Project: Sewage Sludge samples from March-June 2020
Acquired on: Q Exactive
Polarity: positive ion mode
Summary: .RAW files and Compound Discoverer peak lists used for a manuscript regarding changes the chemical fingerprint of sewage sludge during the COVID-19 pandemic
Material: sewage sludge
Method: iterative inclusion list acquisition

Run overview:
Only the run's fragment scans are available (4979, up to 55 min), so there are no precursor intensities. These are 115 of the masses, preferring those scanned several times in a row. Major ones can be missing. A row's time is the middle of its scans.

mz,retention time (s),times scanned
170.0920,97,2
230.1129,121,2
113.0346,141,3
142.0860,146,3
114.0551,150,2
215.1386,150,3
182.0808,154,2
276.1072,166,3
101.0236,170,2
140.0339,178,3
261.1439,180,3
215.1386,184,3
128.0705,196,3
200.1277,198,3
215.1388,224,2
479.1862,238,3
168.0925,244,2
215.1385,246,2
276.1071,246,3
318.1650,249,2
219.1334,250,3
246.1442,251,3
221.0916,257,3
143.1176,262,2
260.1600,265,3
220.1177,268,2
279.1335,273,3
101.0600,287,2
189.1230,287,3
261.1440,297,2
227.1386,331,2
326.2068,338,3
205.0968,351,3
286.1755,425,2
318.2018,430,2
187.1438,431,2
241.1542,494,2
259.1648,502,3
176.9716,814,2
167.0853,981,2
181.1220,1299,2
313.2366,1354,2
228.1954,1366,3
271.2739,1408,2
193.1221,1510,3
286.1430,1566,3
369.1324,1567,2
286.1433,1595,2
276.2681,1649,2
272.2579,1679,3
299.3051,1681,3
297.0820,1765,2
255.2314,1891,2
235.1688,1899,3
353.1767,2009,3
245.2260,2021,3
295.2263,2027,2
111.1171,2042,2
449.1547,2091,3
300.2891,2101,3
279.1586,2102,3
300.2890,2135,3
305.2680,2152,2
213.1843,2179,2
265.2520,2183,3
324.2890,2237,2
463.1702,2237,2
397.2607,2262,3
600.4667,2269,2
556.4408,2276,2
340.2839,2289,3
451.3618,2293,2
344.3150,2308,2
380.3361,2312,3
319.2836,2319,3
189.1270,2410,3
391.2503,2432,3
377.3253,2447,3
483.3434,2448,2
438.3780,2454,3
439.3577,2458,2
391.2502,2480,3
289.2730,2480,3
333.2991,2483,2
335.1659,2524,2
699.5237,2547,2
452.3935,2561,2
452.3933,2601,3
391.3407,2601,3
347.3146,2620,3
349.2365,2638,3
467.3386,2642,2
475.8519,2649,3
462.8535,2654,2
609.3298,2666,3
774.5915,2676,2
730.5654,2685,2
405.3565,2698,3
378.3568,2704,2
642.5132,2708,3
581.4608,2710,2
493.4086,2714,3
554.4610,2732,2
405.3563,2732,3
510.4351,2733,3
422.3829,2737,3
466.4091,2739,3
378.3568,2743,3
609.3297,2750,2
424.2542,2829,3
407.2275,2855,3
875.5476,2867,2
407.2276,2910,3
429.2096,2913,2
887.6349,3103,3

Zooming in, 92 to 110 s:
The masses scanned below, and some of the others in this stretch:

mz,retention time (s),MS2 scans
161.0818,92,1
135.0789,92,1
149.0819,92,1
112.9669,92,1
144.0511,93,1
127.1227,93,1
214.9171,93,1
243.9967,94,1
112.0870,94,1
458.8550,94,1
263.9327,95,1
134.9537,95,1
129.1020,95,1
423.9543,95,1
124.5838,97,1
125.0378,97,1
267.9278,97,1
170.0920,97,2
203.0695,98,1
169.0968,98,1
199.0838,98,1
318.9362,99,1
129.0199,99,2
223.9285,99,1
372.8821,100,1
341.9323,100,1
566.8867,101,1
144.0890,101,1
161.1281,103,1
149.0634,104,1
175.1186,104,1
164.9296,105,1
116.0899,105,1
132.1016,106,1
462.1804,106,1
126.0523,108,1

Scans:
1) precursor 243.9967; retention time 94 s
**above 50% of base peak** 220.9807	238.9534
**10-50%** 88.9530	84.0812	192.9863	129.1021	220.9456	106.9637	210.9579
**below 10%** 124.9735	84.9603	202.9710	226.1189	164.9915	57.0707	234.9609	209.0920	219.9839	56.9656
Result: Likely inorganic or metal-containing ion. Confidence 0.80.

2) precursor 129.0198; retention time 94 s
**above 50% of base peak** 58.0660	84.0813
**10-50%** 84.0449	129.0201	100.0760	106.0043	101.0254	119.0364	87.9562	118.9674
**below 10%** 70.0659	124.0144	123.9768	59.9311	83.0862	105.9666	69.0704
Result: Neutral losses: CO to 101.0254. No formula scored well. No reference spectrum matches.

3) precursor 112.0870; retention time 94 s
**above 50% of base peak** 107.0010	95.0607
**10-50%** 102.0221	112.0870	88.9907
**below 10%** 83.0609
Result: Ion formula C5H10N3+; adduct and structure open. Some main peaks are unassigned, so the spectrum may be mixed.

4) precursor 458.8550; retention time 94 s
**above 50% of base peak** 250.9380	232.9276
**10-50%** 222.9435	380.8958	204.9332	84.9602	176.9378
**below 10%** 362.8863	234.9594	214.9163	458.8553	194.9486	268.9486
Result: Likely inorganic or metal-containing ion. Confidence 0.80.

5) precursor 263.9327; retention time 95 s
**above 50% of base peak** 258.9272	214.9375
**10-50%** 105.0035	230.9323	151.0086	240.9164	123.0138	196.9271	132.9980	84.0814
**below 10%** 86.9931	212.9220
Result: Likely inorganic or metal-containing ion. Confidence 0.80.

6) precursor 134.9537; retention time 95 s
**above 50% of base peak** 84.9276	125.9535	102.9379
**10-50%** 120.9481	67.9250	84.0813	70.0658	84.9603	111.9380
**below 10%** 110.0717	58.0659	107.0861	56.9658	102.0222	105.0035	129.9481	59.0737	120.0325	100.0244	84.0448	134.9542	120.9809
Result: No formula scored well. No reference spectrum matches.

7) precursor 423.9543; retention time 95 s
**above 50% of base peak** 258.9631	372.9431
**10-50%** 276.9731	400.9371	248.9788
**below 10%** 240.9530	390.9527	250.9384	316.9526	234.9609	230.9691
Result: Likely inorganic or metal-containing ion. Confidence 0.80.

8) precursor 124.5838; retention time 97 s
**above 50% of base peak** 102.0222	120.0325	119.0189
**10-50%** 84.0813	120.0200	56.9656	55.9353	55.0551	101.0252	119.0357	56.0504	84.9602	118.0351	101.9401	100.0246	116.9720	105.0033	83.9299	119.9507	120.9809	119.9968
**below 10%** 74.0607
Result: No formula scored well. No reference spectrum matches.

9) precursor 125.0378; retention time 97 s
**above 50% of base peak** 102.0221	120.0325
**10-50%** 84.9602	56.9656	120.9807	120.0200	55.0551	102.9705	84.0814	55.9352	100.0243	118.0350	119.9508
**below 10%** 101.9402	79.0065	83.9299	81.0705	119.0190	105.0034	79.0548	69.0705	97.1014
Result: No formula scored well. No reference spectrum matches.

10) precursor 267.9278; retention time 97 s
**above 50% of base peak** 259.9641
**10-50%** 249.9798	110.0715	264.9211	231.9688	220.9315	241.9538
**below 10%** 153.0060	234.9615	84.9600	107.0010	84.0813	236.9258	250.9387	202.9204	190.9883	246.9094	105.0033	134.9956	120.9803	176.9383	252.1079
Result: Likely inorganic or metal-containing ion. Confidence 0.65.

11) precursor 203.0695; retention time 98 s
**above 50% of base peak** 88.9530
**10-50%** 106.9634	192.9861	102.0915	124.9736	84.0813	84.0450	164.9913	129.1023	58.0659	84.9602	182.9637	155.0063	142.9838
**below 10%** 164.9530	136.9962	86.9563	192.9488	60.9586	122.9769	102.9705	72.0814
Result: Fragments with one fitting formula: 84.0813 C5H10N+, 84.0450 C4H6NO+. Often a marker: 84.0813 (lysine or pipecolate immonium), 84.0450 (glutamate or glutamine fragment); isomers are possible. No formula scored well. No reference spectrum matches.

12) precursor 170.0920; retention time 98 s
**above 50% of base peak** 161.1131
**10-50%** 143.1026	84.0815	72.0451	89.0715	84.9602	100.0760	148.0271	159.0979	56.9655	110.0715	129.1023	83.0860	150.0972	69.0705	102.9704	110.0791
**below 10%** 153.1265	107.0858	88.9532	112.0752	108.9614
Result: Ion formula C7H12N3O2+; adduct and structure open. This scan alone may not settle the call. Some main peaks are unassigned, so the spectrum may be mixed.

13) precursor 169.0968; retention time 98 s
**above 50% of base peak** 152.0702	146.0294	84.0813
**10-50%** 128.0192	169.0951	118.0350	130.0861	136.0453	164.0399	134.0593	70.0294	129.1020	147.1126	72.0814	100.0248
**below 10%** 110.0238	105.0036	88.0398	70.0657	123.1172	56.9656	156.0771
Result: Best ion formula, uncertain: C8H13N2O2+.

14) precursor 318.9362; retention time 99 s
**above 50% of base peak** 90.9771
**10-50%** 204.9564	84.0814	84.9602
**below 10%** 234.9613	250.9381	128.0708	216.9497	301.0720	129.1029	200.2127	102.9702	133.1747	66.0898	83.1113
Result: Likely inorganic or metal-containing ion. Confidence 0.80.

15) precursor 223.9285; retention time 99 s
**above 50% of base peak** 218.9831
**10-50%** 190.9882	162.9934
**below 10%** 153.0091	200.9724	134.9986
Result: Likely inorganic or metal-containing ion. Confidence 0.65.

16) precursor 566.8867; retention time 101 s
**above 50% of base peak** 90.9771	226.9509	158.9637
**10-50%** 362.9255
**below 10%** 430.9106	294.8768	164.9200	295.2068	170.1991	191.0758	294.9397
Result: Likely salt cluster ion. Confidence 0.80.

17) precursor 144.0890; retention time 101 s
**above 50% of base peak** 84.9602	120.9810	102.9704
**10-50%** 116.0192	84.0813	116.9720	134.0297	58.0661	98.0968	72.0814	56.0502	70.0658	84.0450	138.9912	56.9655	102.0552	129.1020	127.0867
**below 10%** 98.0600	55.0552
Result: Fragments with one fitting formula: 127.0867 C6H11N2O+, 102.0552 C4H8NO2+, 98.0968 C6H12N+, 98.0600 C5H8NO+, 84.0813 C5H10N+, 84.0450 C4H6NO+, 72.0814 C4H10N+. Often a marker: 84.0813 (lysine or pipecolate immonium), 84.0450 (glutamate or glutamine fragment); isomers are possible. No formula scored well. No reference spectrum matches.

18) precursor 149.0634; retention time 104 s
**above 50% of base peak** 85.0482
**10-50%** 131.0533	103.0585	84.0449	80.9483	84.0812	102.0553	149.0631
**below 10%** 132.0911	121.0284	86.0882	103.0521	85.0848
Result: Ion formula C5H10NO4+; adduct and structure open. What was isolated is the M+1 isotope of that ion.

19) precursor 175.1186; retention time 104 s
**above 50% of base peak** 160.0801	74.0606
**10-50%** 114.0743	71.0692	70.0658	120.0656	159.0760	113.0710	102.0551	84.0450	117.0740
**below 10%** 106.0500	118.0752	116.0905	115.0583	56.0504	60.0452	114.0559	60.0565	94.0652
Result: Ion C6H15N4O2+, likely [M+H]+ of C6H14N4O2; structure open. Some main peaks are unassigned, so the spectrum may be mixed.

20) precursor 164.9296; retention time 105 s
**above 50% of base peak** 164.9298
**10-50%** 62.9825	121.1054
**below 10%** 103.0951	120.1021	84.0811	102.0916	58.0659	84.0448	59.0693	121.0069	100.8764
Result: No formula scored well. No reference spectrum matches.

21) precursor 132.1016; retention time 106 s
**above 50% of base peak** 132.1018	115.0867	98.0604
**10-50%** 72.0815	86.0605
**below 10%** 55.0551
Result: Ion C6H14NO2+, likely [M+H]+ of C6H13NO2; structure open. Confidence 0.83.
Assigned peaks:
132.1018 C6H14NO2+ precursor
98.0604 C5H8NO+
86.0605 C4H8NO+ loss of C2H6O
72.0815 C4H10N+ loss of C2H4O2
55.0551 C4H7+ loss of C2H7NO2

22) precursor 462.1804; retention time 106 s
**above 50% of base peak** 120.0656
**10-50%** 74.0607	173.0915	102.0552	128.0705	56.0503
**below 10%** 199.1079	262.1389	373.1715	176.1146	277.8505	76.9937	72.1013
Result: Fragments with one fitting formula: 128.0705 C6H10NO2+, 120.0656 C4H10NO3+, 102.0552 C4H8NO2+, 74.0607 C3H8NO+. No formula scored well. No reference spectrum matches.

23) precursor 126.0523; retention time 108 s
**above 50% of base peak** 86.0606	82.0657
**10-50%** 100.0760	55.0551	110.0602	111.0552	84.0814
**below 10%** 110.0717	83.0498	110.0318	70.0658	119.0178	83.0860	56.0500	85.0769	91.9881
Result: Ion formula C4H9NNaO2+; adduct and structure open. Another ion of the same compound would help confirm this.

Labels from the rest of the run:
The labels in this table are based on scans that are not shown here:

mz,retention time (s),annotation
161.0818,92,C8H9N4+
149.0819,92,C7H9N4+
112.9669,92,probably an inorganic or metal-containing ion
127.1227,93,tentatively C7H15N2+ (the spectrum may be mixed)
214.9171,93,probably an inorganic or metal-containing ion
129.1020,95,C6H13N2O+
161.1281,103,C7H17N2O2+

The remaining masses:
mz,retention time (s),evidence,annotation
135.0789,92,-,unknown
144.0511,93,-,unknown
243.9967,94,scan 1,probably an inorganic or metal-containing ion
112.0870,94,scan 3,probably C5H10N3+ (the spectrum may be mixed)
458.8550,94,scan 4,probably an inorganic or metal-containing ion
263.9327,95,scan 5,probably an inorganic or metal-containing ion
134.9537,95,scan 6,unknown
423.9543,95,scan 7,probably an inorganic or metal-containing ion
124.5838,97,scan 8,unknown
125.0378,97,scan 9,unknown
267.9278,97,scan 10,probably an inorganic or metal-containing ion
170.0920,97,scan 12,probably C7H12N3O2+ (the spectrum may be mixed)
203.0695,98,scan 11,unknown
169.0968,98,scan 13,tentatively C8H13N2O2+
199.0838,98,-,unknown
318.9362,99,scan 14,probably an inorganic or metal-containing ion
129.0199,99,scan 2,unknown
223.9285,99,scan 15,probably an inorganic or metal-containing ion
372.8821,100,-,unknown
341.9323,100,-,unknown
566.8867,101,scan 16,probably a salt cluster ion
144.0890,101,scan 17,unknown
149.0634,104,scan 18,perhaps an isotope peak of C5H10NO4+
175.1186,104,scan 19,probably C6H14N4O2 [M+H]+ (the spectrum may be mixed)
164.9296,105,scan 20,unknown
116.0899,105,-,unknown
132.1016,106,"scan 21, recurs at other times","probably C6H13NO2 [M+H]+ (perhaps background, or a peak's tail)"
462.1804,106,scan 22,unknown
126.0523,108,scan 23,probably C4H9NNaO2+